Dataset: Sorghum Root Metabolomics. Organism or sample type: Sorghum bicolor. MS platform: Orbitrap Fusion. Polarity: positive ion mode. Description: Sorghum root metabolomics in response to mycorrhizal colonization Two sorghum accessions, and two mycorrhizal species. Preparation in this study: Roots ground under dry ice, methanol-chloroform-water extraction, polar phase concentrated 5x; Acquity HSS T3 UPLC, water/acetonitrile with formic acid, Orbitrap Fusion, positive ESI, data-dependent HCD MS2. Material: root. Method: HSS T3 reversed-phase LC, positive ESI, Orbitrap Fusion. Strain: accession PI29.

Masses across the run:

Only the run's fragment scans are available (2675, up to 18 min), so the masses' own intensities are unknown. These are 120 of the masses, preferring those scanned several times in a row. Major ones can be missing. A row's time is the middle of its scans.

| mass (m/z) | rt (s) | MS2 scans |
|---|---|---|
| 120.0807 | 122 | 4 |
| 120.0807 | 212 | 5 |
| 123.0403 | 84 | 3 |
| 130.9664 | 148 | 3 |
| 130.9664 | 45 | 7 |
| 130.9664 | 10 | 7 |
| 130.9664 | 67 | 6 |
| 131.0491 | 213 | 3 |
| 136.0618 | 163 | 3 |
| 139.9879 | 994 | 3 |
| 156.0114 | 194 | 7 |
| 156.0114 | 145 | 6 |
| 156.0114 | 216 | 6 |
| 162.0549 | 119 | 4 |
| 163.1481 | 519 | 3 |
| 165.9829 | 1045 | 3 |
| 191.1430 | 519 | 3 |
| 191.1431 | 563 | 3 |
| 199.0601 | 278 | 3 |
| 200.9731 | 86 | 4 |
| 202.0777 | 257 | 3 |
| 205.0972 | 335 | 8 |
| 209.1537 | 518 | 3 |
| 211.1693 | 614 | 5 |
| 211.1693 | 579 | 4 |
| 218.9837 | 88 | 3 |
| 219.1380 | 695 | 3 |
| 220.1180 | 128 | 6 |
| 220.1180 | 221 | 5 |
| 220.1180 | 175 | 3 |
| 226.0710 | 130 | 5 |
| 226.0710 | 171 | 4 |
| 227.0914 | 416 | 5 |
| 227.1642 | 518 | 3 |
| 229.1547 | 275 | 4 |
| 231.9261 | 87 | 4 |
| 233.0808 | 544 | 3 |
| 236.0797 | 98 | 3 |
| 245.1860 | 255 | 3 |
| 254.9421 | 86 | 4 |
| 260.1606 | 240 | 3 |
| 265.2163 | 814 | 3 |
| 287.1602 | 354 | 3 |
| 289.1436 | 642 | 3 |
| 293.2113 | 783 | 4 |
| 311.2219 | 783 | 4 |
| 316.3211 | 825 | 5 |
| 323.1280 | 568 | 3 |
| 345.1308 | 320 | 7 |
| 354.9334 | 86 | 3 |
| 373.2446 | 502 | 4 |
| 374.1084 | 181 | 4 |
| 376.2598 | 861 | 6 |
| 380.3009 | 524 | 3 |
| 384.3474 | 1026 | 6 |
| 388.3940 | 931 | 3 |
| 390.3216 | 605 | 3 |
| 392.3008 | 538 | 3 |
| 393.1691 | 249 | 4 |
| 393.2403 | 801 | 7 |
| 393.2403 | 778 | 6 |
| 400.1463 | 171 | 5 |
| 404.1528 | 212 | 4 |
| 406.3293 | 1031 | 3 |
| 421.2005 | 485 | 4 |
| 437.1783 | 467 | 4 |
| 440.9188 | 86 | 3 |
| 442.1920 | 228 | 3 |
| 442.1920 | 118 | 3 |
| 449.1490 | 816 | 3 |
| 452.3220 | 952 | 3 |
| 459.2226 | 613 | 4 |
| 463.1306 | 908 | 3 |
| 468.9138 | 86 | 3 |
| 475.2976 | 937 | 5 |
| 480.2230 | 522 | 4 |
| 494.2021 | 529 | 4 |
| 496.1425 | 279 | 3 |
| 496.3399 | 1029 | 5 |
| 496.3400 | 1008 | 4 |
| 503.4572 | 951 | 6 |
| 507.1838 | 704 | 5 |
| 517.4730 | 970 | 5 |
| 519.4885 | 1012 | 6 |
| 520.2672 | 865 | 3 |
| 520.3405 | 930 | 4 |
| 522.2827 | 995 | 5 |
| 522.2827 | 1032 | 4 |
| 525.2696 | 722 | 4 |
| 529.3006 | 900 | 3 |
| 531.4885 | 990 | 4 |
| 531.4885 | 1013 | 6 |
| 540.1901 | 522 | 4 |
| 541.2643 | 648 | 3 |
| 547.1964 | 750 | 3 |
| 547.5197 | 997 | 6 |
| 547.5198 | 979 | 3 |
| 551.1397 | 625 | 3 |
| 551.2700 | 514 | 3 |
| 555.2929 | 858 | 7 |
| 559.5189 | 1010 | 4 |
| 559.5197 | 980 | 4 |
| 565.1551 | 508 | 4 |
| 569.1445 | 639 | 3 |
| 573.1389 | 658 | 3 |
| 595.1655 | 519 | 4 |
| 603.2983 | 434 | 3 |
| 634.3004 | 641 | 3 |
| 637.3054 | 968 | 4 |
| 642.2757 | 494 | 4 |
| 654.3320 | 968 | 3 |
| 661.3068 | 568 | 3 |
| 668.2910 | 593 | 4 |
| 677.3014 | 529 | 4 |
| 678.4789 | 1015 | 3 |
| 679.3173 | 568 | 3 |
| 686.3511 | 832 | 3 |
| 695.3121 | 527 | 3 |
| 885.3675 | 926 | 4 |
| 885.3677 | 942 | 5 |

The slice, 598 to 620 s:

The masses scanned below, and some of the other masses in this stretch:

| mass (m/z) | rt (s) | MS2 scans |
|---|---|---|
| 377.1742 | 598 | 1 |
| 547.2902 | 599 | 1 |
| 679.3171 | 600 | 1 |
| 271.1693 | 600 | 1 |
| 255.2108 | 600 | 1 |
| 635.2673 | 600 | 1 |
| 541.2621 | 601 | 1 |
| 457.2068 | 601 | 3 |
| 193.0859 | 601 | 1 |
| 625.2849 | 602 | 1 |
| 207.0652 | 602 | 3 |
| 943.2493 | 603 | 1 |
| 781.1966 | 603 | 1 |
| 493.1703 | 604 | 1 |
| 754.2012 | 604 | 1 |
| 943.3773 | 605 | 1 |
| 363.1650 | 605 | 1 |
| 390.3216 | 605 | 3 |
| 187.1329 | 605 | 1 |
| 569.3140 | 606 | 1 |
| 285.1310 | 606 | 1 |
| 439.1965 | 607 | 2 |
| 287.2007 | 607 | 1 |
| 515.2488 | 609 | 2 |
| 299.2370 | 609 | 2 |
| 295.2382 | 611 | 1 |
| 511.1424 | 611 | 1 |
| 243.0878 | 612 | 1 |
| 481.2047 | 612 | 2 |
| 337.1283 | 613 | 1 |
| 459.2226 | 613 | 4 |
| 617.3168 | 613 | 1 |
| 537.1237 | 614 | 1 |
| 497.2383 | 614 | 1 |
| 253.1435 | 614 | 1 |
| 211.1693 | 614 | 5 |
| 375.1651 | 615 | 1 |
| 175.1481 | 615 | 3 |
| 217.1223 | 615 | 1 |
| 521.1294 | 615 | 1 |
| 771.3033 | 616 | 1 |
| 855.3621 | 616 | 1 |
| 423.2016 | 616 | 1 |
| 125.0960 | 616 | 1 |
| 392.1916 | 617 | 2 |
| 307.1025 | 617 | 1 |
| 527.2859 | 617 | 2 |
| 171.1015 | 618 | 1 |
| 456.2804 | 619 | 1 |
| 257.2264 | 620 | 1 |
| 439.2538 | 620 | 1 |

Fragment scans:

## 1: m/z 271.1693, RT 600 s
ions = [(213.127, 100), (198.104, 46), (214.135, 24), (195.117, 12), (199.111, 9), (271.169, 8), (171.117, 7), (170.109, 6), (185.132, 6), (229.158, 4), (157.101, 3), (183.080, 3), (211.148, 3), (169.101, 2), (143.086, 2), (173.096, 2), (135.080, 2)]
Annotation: The ion is C18H23O2+. Possibly formed in the source. Estimated probability 1.00.
Peak assignments:
- 171.117 = C13H15+
- 185.132 = C14H17+ (C4H6O2 lost)
- 195.117 = C15H15+ (C3H8O2 lost)
- 198.104 = C14H14O+•
- 199.111 = C14H15O+ (C4H8O lost)
- 213.127 = C15H17O+ (C3H6O lost)
- 214.135 = C15H18O+•
- 271.169 = C18H23O2+ (precursor)

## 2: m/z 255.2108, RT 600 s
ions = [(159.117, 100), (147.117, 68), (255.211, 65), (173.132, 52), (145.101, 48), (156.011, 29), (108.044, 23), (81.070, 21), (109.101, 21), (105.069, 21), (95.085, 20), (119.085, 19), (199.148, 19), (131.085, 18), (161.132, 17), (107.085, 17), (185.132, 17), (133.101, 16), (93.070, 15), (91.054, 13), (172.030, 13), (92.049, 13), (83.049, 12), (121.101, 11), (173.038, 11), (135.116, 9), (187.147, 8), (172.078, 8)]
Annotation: The ion is C19H27+. Estimated probability 1.00. Likely class: Steroids and steroid derivatives.
Peak assignments:
- 81.070 = C6H9+
- 91.054 = C7H7+
- 93.070 = C7H9+
- 95.085 = C7H11+
- 105.069 = C8H9+
- 107.085 = C8H11+
- 109.101 = C8H13+
- 119.085 = C9H11+
- 121.101 = C9H13+
- 131.085 = C10H11+
- 133.101 = C10H13+
- 135.116 = C10H15+
- 145.101 = C11H13+
- 147.117 = C11H15+
- 159.117 = C12H15+ (C7H12 lost)
- 161.132 = C12H17+ (C7H10 lost)
- 173.132 = C13H17+ (C6H10 lost)
- 185.132 = C14H17+ (C5H10 lost)
- 187.147 = C14H19+ (C5H8 lost)
- 199.148 = C15H19+ (C4H8 lost)
- 255.211 = C19H27+ (precursor)

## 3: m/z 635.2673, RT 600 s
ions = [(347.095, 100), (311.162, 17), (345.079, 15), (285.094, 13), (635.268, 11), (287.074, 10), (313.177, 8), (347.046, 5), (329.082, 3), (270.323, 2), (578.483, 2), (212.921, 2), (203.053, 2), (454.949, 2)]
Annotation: C30H44NaO13+; most likely C30H44O13 as [M+Na]+. No structure assigned. Estimated probability 0.98.
Peak assignments:
- 285.094 = C11H18NaO7+
- 287.074 = C10H16NaO8+
- 345.079 = C12H18NaO10+
- 347.095 = C12H20NaO10+
- 635.268 = C30H44NaO13+ (precursor)

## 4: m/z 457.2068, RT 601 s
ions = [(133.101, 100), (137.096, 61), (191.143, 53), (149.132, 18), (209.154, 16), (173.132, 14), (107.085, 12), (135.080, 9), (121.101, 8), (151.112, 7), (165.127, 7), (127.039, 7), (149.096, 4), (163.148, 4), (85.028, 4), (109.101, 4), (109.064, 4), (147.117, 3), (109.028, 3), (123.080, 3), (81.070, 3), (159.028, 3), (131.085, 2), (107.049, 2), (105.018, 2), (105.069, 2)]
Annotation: The ion is C22H33O10+. Estimated probability 1.00. Likely class: Fatty Acyls.
Peak assignments:
- 85.028 = C4H5O2+
- 107.085 = C8H11+
- 121.101 = C9H13+
- 127.039 = C6H7O3+
- 133.101 = C10H13+
- 135.080 = C9H11O+
- 137.096 = C9H13O+
- 149.096 = C10H13O+
- 149.132 = C11H17+
- 151.112 = C10H15O+
- 163.148 = C12H19+
- 165.127 = C11H17O+
- 173.132 = C13H17+
- 191.143 = C13H19O+
- 209.154 = C13H21O2+

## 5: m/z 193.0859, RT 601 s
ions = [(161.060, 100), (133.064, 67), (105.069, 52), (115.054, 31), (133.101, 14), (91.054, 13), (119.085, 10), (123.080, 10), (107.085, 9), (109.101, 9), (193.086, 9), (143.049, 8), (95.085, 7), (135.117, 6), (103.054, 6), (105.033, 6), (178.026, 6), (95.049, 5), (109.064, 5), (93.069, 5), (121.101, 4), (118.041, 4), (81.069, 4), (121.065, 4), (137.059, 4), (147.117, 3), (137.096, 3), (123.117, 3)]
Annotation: The ion is C11H13O3+. Estimated probability 1.00.
Peak assignments:
- 91.054 = C7H7+
- 93.069 = C7H9+
- 95.049 = C6H7O+ (C5H6O2 lost)
- 95.085 = C7H11+ (C4H2O3 lost)
- 103.054 = C8H7+ (C3H6O3 lost)
- 105.033 = C7H5O+ (C4H8O2 lost)
- 105.069 = C8H9+ (C3H4O3 lost)
- 107.085 = C8H11+ (C3H2O3 lost)
- 109.064 = C7H9O+ (C4H4O2 lost)
- 109.101 = C8H13+ (C3O3 lost)
- 115.054 = C9H7+ (C2H6O3 lost)
- 119.085 = C9H11+ (C2H2O3 lost)
- 121.101 = C9H13+ (C2O3 lost)
- 123.080 = C8H11O+ (C3H2O2 lost)
- 133.064 = C9H9O+ (C2H4O2 lost)
- 143.049 = C10H7O+
- 161.060 = C10H9O2+ (CH4O lost)
- 193.086 = C11H13O3+ (precursor)

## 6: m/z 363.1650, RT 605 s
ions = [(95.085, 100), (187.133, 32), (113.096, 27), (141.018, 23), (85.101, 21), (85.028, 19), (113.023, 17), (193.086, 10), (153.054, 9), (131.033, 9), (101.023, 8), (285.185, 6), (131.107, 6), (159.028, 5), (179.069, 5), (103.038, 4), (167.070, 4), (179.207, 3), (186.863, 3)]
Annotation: The ion is C16H27O9+. Estimated probability 1.00.
Peak assignments:
- 85.028 = C4H5O2+
- 85.101 = C6H13+
- 95.085 = C7H11+
- 101.023 = C4H5O3+
- 103.038 = C4H7O3+
- 113.023 = C5H5O3+
- 113.096 = C7H13O+
- 131.033 = C5H7O4+
- 131.107 = C7H15O2+
- 141.018 = C6H5O4+
- 153.054 = C8H9O3+
- 159.028 = C6H7O5+
- 167.070 = C9H11O3+
- 179.069 = C10H11O3+
- 187.133 = C10H19O3+
- 193.086 = C11H13O3+

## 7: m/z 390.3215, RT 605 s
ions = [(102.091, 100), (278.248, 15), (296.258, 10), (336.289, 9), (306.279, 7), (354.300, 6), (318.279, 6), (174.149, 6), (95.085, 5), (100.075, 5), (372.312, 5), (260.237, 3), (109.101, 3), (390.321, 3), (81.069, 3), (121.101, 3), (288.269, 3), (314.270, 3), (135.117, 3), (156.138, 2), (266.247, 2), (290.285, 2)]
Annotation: C21H44NO5+; most likely C21H43NO5 as [M+H]+. No structure assigned. Estimated probability 0.81.
Peak assignments:
- 95.085 = C7H11+
- 100.075 = C5H10NO+
- 102.091 = C5H12NO+
- 174.149 = C9H20NO2+
- 278.248 = C18H32NO+
- 296.258 = C18H34NO2+
- 318.279 = C21H36NO+
- 336.289 = C21H38NO2+ (3 H2O lost)
- 354.300 = C21H40NO3+ (2 H2O lost)
- 390.321 = C21H44NO5+ (precursor)

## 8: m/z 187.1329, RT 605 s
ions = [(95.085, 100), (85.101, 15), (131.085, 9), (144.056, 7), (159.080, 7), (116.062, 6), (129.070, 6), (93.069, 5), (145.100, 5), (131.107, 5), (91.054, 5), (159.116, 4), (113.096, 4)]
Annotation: The ion is C10H19O3+. Estimated probability 0.99.
Peak assignments:
- 85.101 = C6H13+
- 91.054 = C7H7+
- 93.069 = C7H9+
- 95.085 = C7H11+ (C3H8O3 lost)
- 131.107 = C7H15O2+ (C3H4O lost)

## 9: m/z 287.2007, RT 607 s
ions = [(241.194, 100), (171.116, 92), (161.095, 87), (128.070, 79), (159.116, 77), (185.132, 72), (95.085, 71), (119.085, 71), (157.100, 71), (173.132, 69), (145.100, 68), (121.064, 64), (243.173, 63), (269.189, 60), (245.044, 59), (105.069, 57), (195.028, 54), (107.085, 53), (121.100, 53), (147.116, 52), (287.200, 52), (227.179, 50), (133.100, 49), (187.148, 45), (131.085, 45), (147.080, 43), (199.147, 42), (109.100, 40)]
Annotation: The ion is C19H27O2+. Estimated probability 1.00.
Peak assignments:
- 95.085 = C7H11+
- 105.069 = C8H9+
- 107.085 = C8H11+
- 109.100 = C8H13+
- 119.085 = C9H11+
- 121.064 = C8H9O+
- 121.100 = C9H13+
- 131.085 = C10H11+
- 133.100 = C10H13+
- 145.100 = C11H13+
- 147.080 = C10H11O+
- 147.116 = C11H15+
- 157.100 = C12H13+
- 159.116 = C12H15+
- 161.095 = C11H13O+
- 171.116 = C13H15+
- 173.132 = C13H17+
- 185.132 = C14H17+
- 187.148 = C14H19+
- 199.147 = C15H19+ (C4H8O2 lost)
- 227.179 = C17H23+ (C2H4O2 lost)
- 241.194 = C18H25+ (CH2O2 lost)
- 243.173 = C17H23O+ (C2H4O lost)
- 269.189 = C19H25O+ (H2O lost)
- 287.200 = C19H27O2+ (precursor)

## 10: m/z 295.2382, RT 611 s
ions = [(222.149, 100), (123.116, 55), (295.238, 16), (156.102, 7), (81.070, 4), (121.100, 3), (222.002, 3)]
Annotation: C17H31N2O2+; most likely C17H30N2O2 as [M+H]+. No structure assigned. Estimated probability 0.99.
Ranked candidates for C17H30N2O2 [M+H]+:
- CC1(C)CC(N2C(=O)CC(C(C)(C)C)C2=O)CC(C)(C)N1: 0.07
- CCC(C)C1CC(=O)N(C2CC(C)(C)NC(C)(C)C2)C1=O: 0.05
- CCCCC1CC(=O)N(C2CC(C)(C)NC(C)(C)C2)C1=O: 0.04
- CC(C)CC1CC(=O)N(C2CC(C)(C)NC(C)(C)C2)C1=O: 0.03
- something else: 0.81
Peak assignments:
- 123.116 = C9H15+
- 156.102 = C8H14NO2+
- 222.149 = C13H20NO2+ (C4H11N lost)
- 295.238 = C17H31N2O2+ (precursor)

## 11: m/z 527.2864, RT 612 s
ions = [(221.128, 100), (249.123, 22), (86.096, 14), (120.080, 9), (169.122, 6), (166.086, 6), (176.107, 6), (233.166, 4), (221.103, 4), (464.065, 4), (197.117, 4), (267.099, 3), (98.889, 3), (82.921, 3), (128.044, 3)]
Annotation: C28H39N4O6+; most likely C28H38N4O6 as [M+H]+. No structure assigned. Estimated probability 0.98. Likely class: Polypeptides.
Ranked candidates for C28H38N4O6 [M+H]+:
- CC(C)CC(NC(=O)C(Cc1ccccc1)NC(=O)C(N)C(C)O)C(=O)NC(Cc1ccccc1)C(=O)O (in silico): 0.09
- CCC(C)C(NC(=O)C(Cc1ccccc1)NC(=O)C(N)C(C)O)C(=O)NC(Cc1ccccc1)C(=O)O (in silico): 0.08
- something else: 0.83
Peak assignments:
- 86.096 = C5H12N+
- 120.080 = C8H10N+
- 166.086 = C9H12NO2+
- 169.122 = C10H17O2+
- 176.107 = C11H14NO+
- 221.128 = C12H17N2O2+
- 249.123 = C13H17N2O3+

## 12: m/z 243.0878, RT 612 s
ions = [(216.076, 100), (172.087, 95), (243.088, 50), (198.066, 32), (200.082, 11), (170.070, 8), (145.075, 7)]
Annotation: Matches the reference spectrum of lumichrome. Formula C12H10N4O2, ion [M+H]+, structure n1c2cc(C)c(C)cc2nc2c(O)nc(O)nc12. Class: Organoheterocyclic compounds > Pteridines and derivatives.
Peak assignments:
- 145.075 = C9H9N2+ (C3H2N2O2 lost)
- 170.070 = C10H8N3+ (C2H3NO2 lost)
- 172.087 = C10H10N3+ (C2HNO2 lost)
- 198.066 = C11H8N3O+ (CH3NO lost)
- 200.082 = C11H10N3O+ (HNCO lost)
- 216.076 = C11H10N3O2+ (HCN lost)
- 243.088 = C12H11N4O2+ (precursor)

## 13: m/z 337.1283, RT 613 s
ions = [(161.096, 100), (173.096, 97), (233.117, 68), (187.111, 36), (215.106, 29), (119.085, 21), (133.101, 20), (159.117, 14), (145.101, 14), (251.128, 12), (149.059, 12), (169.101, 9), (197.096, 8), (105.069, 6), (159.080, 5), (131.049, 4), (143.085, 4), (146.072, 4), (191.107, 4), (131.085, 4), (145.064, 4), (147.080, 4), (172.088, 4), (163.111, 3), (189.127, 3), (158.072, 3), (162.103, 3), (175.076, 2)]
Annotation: C17H21O7+; most likely C17H20O7 as [M+H]+. No structure assigned. Estimated probability 0.96.
Peak assignments:
- 105.069 = C8H9+
- 119.085 = C9H11+
- 131.049 = C9H7O+
- 131.085 = C10H11+
- 133.101 = C10H13+
- 143.085 = C11H11+
- 145.064 = C10H9O+
- 145.101 = C11H13+
- 149.059 = C9H9O2+
- 159.080 = C11H11O+
- 159.117 = C12H15+
- 161.096 = C11H13O+
- 169.101 = C13H13+
- 173.096 = C12H13O+
- 187.111 = C13H15O+
- 191.107 = C12H15O2+
- 197.096 = C14H13O+
- 215.106 = C14H15O2+
- 233.117 = C14H17O3+
- 251.128 = C14H19O4+ (C3H2O3 lost)

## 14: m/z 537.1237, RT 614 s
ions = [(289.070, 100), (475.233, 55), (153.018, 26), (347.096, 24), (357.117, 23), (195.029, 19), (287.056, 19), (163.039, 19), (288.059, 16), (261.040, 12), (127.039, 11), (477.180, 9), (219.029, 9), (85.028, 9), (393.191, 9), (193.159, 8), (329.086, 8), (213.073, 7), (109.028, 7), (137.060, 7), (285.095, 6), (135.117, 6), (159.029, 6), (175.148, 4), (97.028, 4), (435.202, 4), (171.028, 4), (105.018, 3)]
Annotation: C24H25O14+; most likely C24H24O14 as [M+H]+. No structure assigned. Estimated probability 0.98. Likely class: Flavonoids.
Ranked candidates for C24H24O14 [M+H]+:
- O=C(O)CC(=O)OCC1OC(Oc2cc(O)c3c(c2)OC(c2ccc(O)c(O)c2)CC3=O)C(O)C(O)C1O: 0.48
- something else: 0.52
Peak assignments:
- 85.028 = C4H5O2+
- 97.028 = C5H5O2+
- 109.028 = C6H5O2+
- 127.039 = C6H7O3+
- 135.117 = C10H15+
- 137.060 = C8H9O2+
- 153.018 = C7H5O4+
- 159.029 = C6H7O5+
- 163.039 = C9H7O3+
- 175.148 = C13H19+
- 195.029 = C9H7O5+
- 289.070 = C15H13O6+
- 329.086 = C14H17O9+
- 347.096 = C14H19O10+
- 357.117 = C16H21O9+

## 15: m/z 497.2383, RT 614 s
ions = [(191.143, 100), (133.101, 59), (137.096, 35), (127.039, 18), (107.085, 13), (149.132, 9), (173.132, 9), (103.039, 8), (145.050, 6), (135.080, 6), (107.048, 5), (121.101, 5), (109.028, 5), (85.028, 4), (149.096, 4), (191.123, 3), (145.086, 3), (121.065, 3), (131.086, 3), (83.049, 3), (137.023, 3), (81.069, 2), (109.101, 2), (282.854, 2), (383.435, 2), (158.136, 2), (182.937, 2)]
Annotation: The ion is C25H37O10+. Estimated probability 1.00. Likely class: Fatty Acyls.
Peak assignments:
- 85.028 = C4H5O2+
- 103.039 = C4H7O3+
- 107.048 = C7H7O+
- 107.085 = C8H11+
- 109.028 = C6H5O2+
- 121.101 = C9H13+
- 127.039 = C6H7O3+
- 133.101 = C10H13+
- 135.080 = C9H11O+
- 137.096 = C9H13O+
- 145.050 = C6H9O4+
- 149.132 = C11H17+
- 173.132 = C13H17+
- 191.143 = C13H19O+

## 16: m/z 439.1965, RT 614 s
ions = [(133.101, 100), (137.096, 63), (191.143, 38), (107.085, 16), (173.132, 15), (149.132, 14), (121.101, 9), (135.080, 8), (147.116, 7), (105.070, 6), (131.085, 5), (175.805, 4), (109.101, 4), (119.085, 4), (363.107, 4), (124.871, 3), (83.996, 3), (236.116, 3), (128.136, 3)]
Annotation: The ion is C22H31O9+. Estimated probability 0.94.
Peak assignments:
- 105.070 = C8H9+
- 107.085 = C8H11+
- 121.101 = C9H13+
- 131.085 = C10H11+
- 133.101 = C10H13+
- 135.080 = C9H11O+
- 137.096 = C9H13O+
- 147.116 = C11H15+
- 149.132 = C11H17+
- 173.132 = C13H17+
- 191.143 = C13H19O+

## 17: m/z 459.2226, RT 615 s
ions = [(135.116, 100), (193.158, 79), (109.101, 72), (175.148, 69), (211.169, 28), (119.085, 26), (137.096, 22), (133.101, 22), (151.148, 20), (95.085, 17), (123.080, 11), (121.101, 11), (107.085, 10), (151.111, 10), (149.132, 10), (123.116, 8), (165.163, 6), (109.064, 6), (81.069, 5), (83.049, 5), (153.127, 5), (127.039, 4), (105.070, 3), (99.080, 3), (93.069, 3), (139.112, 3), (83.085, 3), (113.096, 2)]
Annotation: [M+H]+ of C22H34O10; a weak lead is CC1=CC(=O)CC(C)(C)C1CCC(C)OC1OC(COC(=O)CC(=O)O)C(O)C(O)C1O or something close to it. Estimated probability 0.69. Likely class: Fatty Acyls.
Peak assignments:
- 81.069 = C6H9+
- 83.049 = C5H7O+
- 95.085 = C7H11+
- 107.085 = C8H11+
- 109.064 = C7H9O+
- 109.101 = C8H13+
- 119.085 = C9H11+
- 121.101 = C9H13+
- 123.080 = C8H11O+
- 123.116 = C9H15+
- 133.101 = C10H13+
- 135.116 = C10H15+
- 137.096 = C9H13O+
- 149.132 = C11H17+
- 151.111 = C10H15O+
- 151.148 = C11H19+
- 153.127 = C10H17O+
- 165.163 = C12H21+
- 175.148 = C13H19+
- 193.158 = C13H21O+
- 211.169 = C13H23O2+

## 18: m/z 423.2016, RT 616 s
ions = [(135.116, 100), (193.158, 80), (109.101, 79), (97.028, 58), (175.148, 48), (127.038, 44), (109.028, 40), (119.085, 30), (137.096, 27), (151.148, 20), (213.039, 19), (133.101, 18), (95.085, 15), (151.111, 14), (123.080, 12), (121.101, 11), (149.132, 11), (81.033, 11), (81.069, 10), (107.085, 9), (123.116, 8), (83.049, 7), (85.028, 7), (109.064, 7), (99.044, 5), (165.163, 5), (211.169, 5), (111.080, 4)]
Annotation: Comes out with scan 17, and the two masses fit one molecule, C22H34O10, as [M+H]+ there and [M+H-2H2O]+ here. So this ion is probably C22H31O8+.
Peak assignments:
- 81.033 = C5H5O+
- 81.069 = C6H9+
- 83.049 = C5H7O+
- 85.028 = C4H5O2+
- 95.085 = C7H11+
- 97.028 = C5H5O2+
- 99.044 = C5H7O2+
- 107.085 = C8H11+
- 109.028 = C6H5O2+
- 109.064 = C7H9O+
- 109.101 = C8H13+
- 119.085 = C9H11+
- 121.101 = C9H13+
- 123.080 = C8H11O+
- 123.116 = C9H15+
- 127.038 = C6H7O3+
- 133.101 = C10H13+
- 135.116 = C10H15+
- 137.096 = C9H13O+
- 149.132 = C11H17+
- 151.111 = C10H15O+
- 151.148 = C11H19+
- 165.163 = C12H21+
- 175.148 = C13H19+
- 193.158 = C13H21O+
- 211.169 = C13H23O2+
- 213.039 = C9H9O6+

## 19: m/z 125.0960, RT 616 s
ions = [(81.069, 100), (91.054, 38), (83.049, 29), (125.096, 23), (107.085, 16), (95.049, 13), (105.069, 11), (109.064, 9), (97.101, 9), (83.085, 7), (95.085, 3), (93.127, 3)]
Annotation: C8H13O+; most likely C8H12O as [M+H]+. No structure assigned. Estimated probability 0.92.
Ranked candidates for C8H12O [M+H]+:
- 3,4-dimethyl-2-methylidenecyclopentan-1-one, C=C1C(=O)CC(C)C1C: 0.06
- 4,4-dimethyl-2-methylidenecyclopentan-1-one, C=C1CC(C)(C)CC1=O: 0.04
- something else: 0.90
Peak assignments:
- 81.069 = C6H9+ (C2H4O lost)
- 83.049 = C5H7O+ (C3H6 lost)
- 83.085 = C6H11+ (C2H2O lost)
- 91.054 = C7H7+
- 95.049 = C6H7O+ (C2H6 lost)
- 97.101 = C7H13+ (CO lost)
- 107.085 = C8H11+ (H2O lost)
- 109.064 = C7H9O+ (CH4 lost)
- 125.096 = C8H13O+ (precursor)

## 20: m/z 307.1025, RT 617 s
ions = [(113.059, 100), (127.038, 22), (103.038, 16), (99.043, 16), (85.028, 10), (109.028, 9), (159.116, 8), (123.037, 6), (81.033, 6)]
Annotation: Best ion formula, uncertain: C12H19O9+. Estimated probability 0.75.
Ranked candidates:
- CC(O)(CC(=O)O)CC(=O)OC(=O)CC(C)(O)CC(=O)O as [M+H]+: 0.26
- CC(O)(CC(=O)O)CC(=O)OCC1OC(O)C(O)C(O)C1O as [M+H-H2O]+: 0.14
- CC(O)(CC(=O)O)CC(=O)OC(C)(CC(=O)O)CC(=O)O as [M+H]+: 0.12
- something else: 0.48
Peak assignments:
- 81.033 = C5H5O+
- 85.028 = C4H5O2+
- 99.043 = C5H7O2+
- 103.038 = C4H7O3+
- 109.028 = C6H5O2+
- 113.059 = C6H9O2+
- 127.038 = C6H7O3+

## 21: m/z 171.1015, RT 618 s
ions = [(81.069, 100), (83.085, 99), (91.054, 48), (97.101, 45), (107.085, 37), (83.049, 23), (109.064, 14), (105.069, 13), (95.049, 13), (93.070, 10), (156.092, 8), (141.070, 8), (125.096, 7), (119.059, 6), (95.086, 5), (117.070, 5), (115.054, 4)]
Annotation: The ion is C9H15O3+. Estimated probability 1.00.
Peak assignments:
- 81.069 = C6H9+ (C3H6O3 lost)
- 83.049 = C5H7O+ (C4H8O2 lost)
- 83.085 = C6H11+ (C3H4O3 lost)
- 91.054 = C7H7+
- 93.070 = C7H9+ (C2H6O3 lost)
- 95.049 = C6H7O+ (C3H8O2 lost)
- 95.086 = C7H11+ (C2H4O3 lost)
- 97.101 = C7H13+ (C2H2O3 lost)
- 105.069 = C8H9+
- 107.085 = C8H11+ (CH2O2 + H2O lost)
- 109.064 = C7H9O+ (C2H6O2 lost)
- 117.070 = C9H9+ (3 H2O lost)
- 125.096 = C8H13O+ (CH2O2 lost)

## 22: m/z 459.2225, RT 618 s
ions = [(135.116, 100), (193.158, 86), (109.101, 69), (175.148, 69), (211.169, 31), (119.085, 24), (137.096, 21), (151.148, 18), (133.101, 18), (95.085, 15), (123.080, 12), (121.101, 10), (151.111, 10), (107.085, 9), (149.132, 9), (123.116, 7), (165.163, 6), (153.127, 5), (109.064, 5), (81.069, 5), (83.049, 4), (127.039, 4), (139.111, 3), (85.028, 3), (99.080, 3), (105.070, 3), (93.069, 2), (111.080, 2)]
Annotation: [M+H]+ of C22H34O10; a weak lead is CC1=CC(=O)CC(C)(C)C1CCC(C)OC1OC(COC(=O)CC(=O)O)C(O)C(O)C1O or something close to it. Estimated probability 0.69. Likely class: Fatty Acyls.
Peak assignments:
- 81.069 = C6H9+
- 83.049 = C5H7O+
- 95.085 = C7H11+
- 107.085 = C8H11+
- 109.064 = C7H9O+
- 109.101 = C8H13+
- 119.085 = C9H11+
- 121.101 = C9H13+
- 123.080 = C8H11O+
- 123.116 = C9H15+
- 133.101 = C10H13+
- 135.116 = C10H15+
- 137.096 = C9H13O+
- 149.132 = C11H17+
- 151.111 = C10H15O+
- 151.148 = C11H19+
- 153.127 = C10H17O+
- 165.163 = C12H21+
- 175.148 = C13H19+
- 193.158 = C13H21O+
- 211.169 = C13H23O2+

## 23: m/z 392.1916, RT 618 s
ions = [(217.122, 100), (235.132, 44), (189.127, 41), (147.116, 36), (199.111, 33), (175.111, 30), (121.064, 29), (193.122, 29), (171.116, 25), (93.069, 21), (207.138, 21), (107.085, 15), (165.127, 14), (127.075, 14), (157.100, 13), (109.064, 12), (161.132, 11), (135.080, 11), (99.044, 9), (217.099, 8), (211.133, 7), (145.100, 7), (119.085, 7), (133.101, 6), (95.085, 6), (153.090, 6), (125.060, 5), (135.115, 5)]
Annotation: [M+NH4]+ of C17H26O9; probably CC(CC=CCC(C)C(CC(=O)O)OC(=O)CC(=O)O)C(O)CC(=O)O or a near isomer. Estimated probability 0.72.
Peak assignments:
- 93.069 = C7H9+
- 95.085 = C7H11+
- 99.044 = C5H7O2+
- 107.085 = C8H11+
- 109.064 = C7H9O+
- 119.085 = C9H11+
- 121.064 = C8H9O+
- 125.060 = C7H9O2+
- 127.075 = C7H11O2+
- 133.101 = C10H13+
- 135.080 = C9H11O+
- 145.100 = C11H13+
- 147.116 = C11H15+
- 153.090 = C9H13O2+
- 157.100 = C12H13+
- 161.132 = C12H17+
- 165.127 = C11H17O+
- 171.116 = C13H15+
- 175.111 = C12H15O+
- 189.127 = C13H17O+
- 193.122 = C12H17O2+
- 199.111 = C14H15O+
- 207.138 = C13H19O2+
- 211.133 = C12H19O3+
- 217.122 = C14H17O2+
- 235.132 = C14H19O3+

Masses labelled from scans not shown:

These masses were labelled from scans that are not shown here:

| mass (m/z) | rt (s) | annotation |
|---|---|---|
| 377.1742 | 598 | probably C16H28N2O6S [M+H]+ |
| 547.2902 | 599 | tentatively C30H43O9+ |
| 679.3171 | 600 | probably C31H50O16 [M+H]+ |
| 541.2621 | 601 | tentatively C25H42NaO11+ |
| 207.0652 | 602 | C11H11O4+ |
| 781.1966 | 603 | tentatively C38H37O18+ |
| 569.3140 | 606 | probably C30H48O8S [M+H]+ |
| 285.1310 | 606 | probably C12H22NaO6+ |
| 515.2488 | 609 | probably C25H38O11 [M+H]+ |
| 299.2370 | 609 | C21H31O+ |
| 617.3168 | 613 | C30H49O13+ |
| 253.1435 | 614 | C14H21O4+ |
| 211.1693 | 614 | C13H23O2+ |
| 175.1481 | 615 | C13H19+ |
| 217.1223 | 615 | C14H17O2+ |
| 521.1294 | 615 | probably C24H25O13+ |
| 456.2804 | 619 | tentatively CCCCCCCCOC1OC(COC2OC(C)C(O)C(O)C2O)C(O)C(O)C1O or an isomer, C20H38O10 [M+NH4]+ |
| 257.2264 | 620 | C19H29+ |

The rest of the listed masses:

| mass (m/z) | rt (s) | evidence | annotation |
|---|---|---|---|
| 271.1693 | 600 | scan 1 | C18H23O2+ |
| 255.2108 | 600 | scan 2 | C19H27+ |
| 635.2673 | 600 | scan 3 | probably C30H44O13 [M+Na]+ |
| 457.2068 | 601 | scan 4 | C22H33O10+ |
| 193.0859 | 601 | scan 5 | C11H13O3+ |
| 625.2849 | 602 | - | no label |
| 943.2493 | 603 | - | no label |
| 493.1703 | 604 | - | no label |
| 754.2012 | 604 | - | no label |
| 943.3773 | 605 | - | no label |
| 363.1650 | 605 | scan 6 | C16H27O9+ |
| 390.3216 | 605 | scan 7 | probably C21H43NO5 [M+H]+ |
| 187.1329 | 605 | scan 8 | C10H19O3+ |
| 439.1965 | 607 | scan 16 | C22H31O9+ |
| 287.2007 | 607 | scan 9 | C19H27O2+ |
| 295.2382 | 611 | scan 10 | probably C17H30N2O2 [M+H]+ |
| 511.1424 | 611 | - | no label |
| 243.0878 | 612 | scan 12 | putatively lumichrome, C12H10N4O2 [M+H]+ |
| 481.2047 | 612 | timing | probably [M+Na]+ of the molecule that gives 459.2226 (C22H34O10) |
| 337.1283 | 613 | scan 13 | probably C17H20O7 [M+H]+ |
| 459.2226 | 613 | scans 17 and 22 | tentatively CC1=CC(=O)CC(C)(C)C1CCC(C)OC1OC(COC(=O)CC(=O)O)C(O)C(O)C1O or an isomer, C22H34O10 [M+H]+ |
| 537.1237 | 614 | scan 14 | probably C24H24O14 [M+H]+ |
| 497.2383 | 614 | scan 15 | C25H37O10+ |
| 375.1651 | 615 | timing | probably [M+H]+ of the molecule that gives 392.1916 (C17H26O9) |
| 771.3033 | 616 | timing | probably [2M+Na]+ of the molecule that gives 392.1916 (C17H26O9) |
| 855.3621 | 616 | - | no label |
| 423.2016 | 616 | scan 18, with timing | probably [M+H-2H2O]+ of the molecule that gives 459.2226 (C22H34O10) |
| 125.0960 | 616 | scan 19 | probably C8H12O [M+H]+ |
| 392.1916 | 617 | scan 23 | likely CC(CC=CCC(C)C(CC(=O)O)OC(=O)CC(=O)O)C(O)CC(=O)O or an isomer, C17H26O9 [M+NH4]+ |
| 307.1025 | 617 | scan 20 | tentatively C12H19O9+ |
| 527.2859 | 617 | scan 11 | probably C28H38N4O6 [M+H]+ |
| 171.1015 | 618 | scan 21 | C9H15O3+ |
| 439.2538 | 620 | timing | probably [M+H]+ of the molecule that gives 456.2804 (C20H38O10) |

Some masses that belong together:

- At 613 s, 3 masses probably come from one molecule, tentatively CC1=CC(=O)CC(C)(C)C1CCC(C)OC1OC(COC(=O)CC(=O)O)C(O)C(O)C1O or an isomer (C22H34O10): 459.2226 [M+H]+, 481.2047 [M+Na]+ and 423.2016 [M+H-2H2O]+.
- At 617 s, 3 masses probably come from one molecule, likely CC(CC=CCC(C)C(CC(=O)O)OC(=O)CC(=O)O)C(O)CC(=O)O or an isomer (C17H26O9): 392.1916 [M+NH4]+, 375.1651 [M+H]+ and 771.3033 [2M+Na]+.
- At 619 s, 2 masses probably come from one molecule, tentatively CCCCCCCCOC1OC(COC2OC(C)C(O)C(O)C2O)C(O)C(O)C1O or an isomer (C20H38O10): 456.2804 [M+NH4]+ and 439.2538 [M+H]+.